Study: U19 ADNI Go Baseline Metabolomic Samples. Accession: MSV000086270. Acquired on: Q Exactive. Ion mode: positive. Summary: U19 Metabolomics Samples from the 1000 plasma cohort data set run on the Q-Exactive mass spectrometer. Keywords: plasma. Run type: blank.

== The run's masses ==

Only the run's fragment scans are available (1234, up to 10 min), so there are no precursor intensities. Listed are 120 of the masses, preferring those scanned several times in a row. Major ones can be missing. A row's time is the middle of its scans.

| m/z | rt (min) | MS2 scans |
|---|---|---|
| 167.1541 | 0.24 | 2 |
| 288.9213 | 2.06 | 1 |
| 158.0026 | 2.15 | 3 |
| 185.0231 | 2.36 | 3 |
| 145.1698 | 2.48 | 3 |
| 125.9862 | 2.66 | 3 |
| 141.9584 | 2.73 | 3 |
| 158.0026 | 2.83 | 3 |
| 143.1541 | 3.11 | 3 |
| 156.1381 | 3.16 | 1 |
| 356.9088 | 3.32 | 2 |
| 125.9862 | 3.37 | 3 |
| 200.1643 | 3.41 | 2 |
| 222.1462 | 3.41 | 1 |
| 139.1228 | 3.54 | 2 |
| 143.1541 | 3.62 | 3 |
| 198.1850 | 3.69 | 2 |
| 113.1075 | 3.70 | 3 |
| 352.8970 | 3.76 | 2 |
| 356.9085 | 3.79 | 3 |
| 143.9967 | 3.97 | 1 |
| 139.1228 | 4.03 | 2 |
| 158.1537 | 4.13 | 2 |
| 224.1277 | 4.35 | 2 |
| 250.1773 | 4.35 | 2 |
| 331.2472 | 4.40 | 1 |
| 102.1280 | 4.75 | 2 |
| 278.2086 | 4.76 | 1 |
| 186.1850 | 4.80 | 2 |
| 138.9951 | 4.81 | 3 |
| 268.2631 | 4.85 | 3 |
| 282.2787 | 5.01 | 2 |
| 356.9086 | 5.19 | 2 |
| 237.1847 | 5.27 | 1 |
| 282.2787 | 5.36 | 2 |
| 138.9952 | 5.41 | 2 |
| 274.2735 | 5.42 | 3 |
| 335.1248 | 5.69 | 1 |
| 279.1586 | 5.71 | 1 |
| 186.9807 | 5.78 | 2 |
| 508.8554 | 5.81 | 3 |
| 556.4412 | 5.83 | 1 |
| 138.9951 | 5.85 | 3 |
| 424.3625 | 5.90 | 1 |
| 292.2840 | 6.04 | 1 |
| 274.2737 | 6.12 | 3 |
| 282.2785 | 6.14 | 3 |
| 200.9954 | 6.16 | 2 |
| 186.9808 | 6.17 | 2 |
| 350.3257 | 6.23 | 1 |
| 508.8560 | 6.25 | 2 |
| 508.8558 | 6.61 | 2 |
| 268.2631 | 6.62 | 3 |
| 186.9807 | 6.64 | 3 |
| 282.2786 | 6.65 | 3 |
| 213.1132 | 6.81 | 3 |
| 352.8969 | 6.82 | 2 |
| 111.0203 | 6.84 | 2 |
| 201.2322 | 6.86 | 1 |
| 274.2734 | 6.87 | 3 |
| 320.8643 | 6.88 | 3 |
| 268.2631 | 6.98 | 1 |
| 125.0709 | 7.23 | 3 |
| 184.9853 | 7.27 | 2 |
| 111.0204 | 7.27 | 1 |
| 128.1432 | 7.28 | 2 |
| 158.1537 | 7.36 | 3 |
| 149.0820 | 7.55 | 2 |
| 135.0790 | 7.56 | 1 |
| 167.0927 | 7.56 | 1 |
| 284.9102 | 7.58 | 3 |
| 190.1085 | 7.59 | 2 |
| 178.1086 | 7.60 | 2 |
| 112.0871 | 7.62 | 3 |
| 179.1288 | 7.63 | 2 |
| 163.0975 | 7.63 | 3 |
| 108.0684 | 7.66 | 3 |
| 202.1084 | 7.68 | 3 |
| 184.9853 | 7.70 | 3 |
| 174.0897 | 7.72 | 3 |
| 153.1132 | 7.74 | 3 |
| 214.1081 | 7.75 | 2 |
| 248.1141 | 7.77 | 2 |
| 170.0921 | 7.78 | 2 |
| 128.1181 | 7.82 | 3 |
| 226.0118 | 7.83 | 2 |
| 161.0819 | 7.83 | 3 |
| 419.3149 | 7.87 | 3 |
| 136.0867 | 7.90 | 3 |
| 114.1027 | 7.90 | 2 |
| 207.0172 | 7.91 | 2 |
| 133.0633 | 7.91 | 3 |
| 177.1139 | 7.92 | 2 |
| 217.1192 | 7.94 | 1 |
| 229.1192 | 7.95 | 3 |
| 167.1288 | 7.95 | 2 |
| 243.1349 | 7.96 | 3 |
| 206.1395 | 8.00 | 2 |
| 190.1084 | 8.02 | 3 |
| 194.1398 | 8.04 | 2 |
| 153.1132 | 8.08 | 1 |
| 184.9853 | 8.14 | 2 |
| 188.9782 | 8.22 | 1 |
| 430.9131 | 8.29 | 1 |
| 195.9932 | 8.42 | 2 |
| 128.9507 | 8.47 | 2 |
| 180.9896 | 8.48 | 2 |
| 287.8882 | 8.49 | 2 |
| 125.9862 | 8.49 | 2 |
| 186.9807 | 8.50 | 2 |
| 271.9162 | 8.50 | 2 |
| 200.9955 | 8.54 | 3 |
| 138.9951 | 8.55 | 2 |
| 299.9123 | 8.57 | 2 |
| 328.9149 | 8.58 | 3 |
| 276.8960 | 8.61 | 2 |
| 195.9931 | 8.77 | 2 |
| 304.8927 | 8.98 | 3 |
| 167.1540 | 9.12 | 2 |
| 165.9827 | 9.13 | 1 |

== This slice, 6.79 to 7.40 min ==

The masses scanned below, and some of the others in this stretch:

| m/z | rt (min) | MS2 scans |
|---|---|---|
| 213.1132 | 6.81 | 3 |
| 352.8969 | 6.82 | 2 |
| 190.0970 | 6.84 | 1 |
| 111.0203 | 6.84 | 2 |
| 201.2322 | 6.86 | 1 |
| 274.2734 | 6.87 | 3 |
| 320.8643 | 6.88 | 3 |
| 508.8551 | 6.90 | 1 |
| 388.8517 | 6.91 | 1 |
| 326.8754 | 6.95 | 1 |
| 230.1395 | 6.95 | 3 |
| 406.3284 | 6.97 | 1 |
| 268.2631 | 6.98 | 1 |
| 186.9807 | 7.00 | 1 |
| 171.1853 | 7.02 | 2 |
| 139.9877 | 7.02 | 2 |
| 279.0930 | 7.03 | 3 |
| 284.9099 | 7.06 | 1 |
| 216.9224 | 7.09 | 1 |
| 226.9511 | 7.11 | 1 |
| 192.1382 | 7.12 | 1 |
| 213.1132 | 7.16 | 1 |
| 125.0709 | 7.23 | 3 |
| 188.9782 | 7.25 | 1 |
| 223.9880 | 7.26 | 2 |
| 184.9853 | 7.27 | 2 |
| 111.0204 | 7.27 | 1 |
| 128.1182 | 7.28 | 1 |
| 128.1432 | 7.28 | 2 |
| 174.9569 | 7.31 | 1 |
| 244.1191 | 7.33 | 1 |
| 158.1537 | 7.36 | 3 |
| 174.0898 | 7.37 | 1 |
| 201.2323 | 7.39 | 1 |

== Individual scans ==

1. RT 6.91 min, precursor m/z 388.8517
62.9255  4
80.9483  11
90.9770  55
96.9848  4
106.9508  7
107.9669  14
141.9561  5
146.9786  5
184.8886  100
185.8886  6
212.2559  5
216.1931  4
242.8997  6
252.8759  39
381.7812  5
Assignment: Reads as inorganic or metal-containing ion. Estimated probability 0.80.

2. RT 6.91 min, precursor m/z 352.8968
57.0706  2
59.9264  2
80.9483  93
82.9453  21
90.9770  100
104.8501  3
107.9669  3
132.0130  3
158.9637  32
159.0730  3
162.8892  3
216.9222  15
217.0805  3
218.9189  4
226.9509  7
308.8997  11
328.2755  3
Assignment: Reads as inorganic or metal-containing ion. Estimated probability 0.80.

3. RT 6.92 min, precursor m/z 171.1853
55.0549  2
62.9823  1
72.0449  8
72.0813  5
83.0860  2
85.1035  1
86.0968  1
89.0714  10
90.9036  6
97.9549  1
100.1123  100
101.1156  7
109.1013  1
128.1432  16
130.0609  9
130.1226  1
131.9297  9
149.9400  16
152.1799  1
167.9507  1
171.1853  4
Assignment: Likely formula C10H22N2 ([M+H]+, ion C10H23N2+). Estimated probability 0.89.
Fragment ions:
- 72.0813 C4H10N+
- 100.1123 C6H14N+
- 128.1432 C8H18N+
- 171.1853 precursor

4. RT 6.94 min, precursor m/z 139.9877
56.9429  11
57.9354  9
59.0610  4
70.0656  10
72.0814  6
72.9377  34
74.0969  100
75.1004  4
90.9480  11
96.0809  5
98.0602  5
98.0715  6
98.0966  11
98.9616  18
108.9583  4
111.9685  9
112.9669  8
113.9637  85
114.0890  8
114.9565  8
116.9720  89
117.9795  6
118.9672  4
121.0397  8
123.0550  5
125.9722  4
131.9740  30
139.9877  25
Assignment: Reads as inorganic or metal-containing ion. Estimated probability 0.80.

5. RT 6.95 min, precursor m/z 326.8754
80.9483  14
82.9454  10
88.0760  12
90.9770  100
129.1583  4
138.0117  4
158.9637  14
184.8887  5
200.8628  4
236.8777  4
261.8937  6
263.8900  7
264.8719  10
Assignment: Reads as inorganic or metal-containing ion. Estimated probability 0.80.

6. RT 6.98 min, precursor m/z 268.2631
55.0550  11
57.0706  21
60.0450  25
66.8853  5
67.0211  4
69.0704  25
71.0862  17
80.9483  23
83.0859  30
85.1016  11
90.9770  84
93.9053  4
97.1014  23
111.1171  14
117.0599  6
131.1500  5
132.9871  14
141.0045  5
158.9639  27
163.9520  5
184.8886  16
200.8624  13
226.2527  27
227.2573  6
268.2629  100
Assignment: Tentative composition C17H34NO+. Estimated probability 0.80.
Fragment ions:
- 55.0550 C4H7+
- 57.0706 C4H9+
- 60.0450 C2H6NO+
- 69.0704 C5H9+
- 71.0862 C5H11+
- 83.0859 C6H11+
- 85.1016 C6H13+
- 97.1014 C7H13+
- 111.1171 C8H15+
- 226.2527 C15H32N+
- 268.2629 precursor
Possible structures for C17H33NO [M+H]+ (probability):
- N-[(E)-pentadec-2-enyl]acetamide, CCCCCCCCCCCCC=CCNC(C)=O, p=0.37
- other, p=0.63

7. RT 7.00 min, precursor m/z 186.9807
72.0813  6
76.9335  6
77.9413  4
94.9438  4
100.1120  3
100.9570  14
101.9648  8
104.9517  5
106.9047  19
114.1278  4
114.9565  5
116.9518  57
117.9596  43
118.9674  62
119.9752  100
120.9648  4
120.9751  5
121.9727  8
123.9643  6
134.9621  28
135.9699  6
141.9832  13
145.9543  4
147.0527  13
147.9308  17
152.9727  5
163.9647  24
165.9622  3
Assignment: Reads as inorganic or metal-containing ion. Estimated probability 0.80.

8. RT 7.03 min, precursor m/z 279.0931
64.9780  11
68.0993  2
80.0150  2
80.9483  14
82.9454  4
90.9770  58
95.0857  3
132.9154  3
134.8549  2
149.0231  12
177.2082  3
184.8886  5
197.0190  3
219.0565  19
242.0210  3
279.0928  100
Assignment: Tentative composition C18H16OP+. A better scan would help confirm this. Much of the strong signal is not assigned to this ion.

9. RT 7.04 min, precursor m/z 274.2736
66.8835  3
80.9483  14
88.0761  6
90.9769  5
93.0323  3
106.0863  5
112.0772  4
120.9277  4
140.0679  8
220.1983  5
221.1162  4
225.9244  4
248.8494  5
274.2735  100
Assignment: Tentative composition C16H36NO2+.

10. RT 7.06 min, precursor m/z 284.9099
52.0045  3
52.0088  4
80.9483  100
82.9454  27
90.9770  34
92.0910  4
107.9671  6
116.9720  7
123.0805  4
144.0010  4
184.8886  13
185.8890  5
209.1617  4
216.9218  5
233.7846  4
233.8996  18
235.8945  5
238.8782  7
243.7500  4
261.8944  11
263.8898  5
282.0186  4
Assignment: Reads as inorganic or metal-containing ion. Estimated probability 0.80.

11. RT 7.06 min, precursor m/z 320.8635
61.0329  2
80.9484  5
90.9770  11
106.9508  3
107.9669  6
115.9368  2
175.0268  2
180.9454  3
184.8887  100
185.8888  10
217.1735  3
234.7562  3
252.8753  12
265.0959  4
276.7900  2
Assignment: Reads as inorganic or metal-containing ion. Estimated probability 0.80.

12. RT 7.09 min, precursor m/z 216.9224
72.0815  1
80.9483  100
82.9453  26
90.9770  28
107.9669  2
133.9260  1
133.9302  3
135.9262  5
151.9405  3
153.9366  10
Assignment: Likely salt cluster ion: C2O2ClF3Na3+. Estimated probability 0.97.

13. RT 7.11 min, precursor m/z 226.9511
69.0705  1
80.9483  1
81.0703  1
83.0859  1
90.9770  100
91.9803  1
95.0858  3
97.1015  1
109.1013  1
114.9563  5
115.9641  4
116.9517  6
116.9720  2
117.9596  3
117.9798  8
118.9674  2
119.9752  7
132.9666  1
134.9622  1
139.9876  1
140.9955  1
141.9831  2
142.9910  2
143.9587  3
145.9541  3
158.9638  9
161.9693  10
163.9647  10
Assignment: Reads as salt cluster ion. Estimated probability 0.80.

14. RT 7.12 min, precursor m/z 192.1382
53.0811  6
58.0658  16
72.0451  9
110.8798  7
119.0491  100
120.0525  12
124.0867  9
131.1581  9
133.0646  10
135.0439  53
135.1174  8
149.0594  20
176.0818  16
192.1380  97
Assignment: [M+H]+ of C12H17NO, probably DEET, CCN(CC)C(=O)c1cccc(C)c1. A better scan would help confirm this. Estimated probability 0.81.
Fragment ions:
- 58.0658 C3H8N+
- 72.0451 C3H6NO+
- 119.0491 C8H7O+
- 133.0646 C9H9O+
- 135.1174 C10H15+
- 192.1380 precursor
Possible structures for C12H17NO [M+H]+ (probability):
- DEET, CCN(CC)C(=O)c1cccc(C)c1, p=0.81
- N,N-diethyl-4-methylbenzamide, CCN(CC)C(=O)c1ccc(C)cc1, p=0.04
- other, p=0.15

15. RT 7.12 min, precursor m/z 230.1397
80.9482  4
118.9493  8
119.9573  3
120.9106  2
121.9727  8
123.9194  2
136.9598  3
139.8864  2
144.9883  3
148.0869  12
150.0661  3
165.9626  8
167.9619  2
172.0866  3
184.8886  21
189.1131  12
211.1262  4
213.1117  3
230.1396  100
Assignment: Tentative composition C12H16N5+. This spectrum alone may not be enough to confirm it.

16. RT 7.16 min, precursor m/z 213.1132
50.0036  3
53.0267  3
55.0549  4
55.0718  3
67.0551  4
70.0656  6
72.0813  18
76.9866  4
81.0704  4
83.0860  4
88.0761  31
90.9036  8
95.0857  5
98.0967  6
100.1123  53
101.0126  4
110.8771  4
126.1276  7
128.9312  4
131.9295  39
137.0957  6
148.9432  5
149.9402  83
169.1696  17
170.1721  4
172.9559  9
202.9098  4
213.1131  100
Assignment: Reads as inorganic or metal-containing ion. A better scan would help confirm this. Estimated probability 0.78.

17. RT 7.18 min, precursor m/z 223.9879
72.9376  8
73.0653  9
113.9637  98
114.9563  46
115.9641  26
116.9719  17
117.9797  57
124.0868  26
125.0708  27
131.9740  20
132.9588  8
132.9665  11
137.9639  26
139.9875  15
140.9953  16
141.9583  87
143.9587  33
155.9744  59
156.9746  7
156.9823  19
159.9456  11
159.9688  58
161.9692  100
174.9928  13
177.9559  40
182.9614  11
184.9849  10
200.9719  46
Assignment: Reads as inorganic or metal-containing ion. Estimated probability 0.80.

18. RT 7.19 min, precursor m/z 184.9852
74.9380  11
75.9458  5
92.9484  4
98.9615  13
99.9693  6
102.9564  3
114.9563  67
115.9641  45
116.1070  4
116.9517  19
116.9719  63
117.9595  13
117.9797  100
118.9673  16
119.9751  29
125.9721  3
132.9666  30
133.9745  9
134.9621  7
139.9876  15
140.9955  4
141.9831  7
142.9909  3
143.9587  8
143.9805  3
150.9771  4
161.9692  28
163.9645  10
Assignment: Reads as inorganic or metal-containing ion. A better scan would help confirm this. Estimated probability 0.78.

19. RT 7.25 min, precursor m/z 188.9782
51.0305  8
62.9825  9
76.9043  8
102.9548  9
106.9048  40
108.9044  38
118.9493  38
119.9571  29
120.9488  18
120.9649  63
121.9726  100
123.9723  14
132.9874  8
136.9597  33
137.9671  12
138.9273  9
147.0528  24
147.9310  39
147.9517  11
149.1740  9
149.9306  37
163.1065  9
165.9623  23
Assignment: Reads as inorganic or metal-containing ion. Estimated probability 0.80.

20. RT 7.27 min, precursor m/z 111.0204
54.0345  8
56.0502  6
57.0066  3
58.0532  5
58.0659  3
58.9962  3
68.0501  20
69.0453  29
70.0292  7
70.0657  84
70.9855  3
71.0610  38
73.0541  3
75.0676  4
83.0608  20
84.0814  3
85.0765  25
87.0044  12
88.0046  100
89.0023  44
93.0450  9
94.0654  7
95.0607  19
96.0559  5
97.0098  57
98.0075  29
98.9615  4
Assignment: No confident match or formula.

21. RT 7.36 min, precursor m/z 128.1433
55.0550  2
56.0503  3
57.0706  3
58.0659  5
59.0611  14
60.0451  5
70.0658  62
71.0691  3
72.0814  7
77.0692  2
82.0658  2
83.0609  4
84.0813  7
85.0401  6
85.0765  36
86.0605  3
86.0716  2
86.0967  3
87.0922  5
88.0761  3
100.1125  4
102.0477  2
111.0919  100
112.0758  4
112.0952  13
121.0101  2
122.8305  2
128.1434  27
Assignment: Likely formula C8H17N ([M+H]+, ion C8H18N+). Much of the strong signal is not assigned to this ion.

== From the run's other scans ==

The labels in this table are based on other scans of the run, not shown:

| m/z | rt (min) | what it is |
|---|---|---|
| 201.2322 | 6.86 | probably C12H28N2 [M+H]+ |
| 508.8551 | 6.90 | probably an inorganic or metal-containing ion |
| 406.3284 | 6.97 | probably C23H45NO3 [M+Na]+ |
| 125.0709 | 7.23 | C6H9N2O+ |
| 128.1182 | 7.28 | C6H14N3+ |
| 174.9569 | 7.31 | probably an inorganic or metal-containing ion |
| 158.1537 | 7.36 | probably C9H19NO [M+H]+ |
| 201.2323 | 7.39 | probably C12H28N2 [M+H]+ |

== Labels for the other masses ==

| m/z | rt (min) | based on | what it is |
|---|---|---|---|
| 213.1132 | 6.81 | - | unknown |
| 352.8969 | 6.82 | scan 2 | probably an inorganic or metal-containing ion |
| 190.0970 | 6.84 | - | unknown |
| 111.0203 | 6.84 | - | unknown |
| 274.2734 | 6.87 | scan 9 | tentatively C16H36NO2+ |
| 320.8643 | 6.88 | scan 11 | probably an inorganic or metal-containing ion |
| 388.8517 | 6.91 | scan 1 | probably an inorganic or metal-containing ion |
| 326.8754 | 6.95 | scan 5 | probably an inorganic or metal-containing ion |
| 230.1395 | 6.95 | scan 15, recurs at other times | tentatively C12H16N5+ (perhaps background, or a peak's tail) |
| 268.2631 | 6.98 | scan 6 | tentatively C17H34NO+ |
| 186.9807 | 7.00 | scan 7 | probably an inorganic or metal-containing ion |
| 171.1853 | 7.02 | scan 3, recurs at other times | probably C10H22N2 [M+H]+ (perhaps background, or a peak's tail) |
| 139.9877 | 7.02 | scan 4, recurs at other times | probably an inorganic or metal-containing ion (perhaps background, or a peak's tail) |
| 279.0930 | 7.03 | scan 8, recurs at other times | tentatively C18H16OP+ (the spectrum may be mixed) (perhaps background, or a peak's tail) |
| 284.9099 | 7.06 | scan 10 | probably an inorganic or metal-containing ion |
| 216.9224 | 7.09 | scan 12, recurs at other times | probably a salt cluster ion (perhaps background, or a peak's tail) |
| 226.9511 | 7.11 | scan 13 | probably a salt cluster ion |
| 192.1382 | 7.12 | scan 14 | likely DEET, C12H17NO [M+H]+ |
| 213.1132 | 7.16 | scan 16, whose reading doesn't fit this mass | unknown |
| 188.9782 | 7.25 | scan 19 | probably an inorganic or metal-containing ion |
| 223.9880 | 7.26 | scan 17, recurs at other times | probably an inorganic or metal-containing ion (perhaps background, or a peak's tail) |
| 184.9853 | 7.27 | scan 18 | probably an inorganic or metal-containing ion |
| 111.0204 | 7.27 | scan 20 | unknown |
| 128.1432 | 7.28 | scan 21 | probably C8H17N [M+H]+ (the spectrum may be mixed) |
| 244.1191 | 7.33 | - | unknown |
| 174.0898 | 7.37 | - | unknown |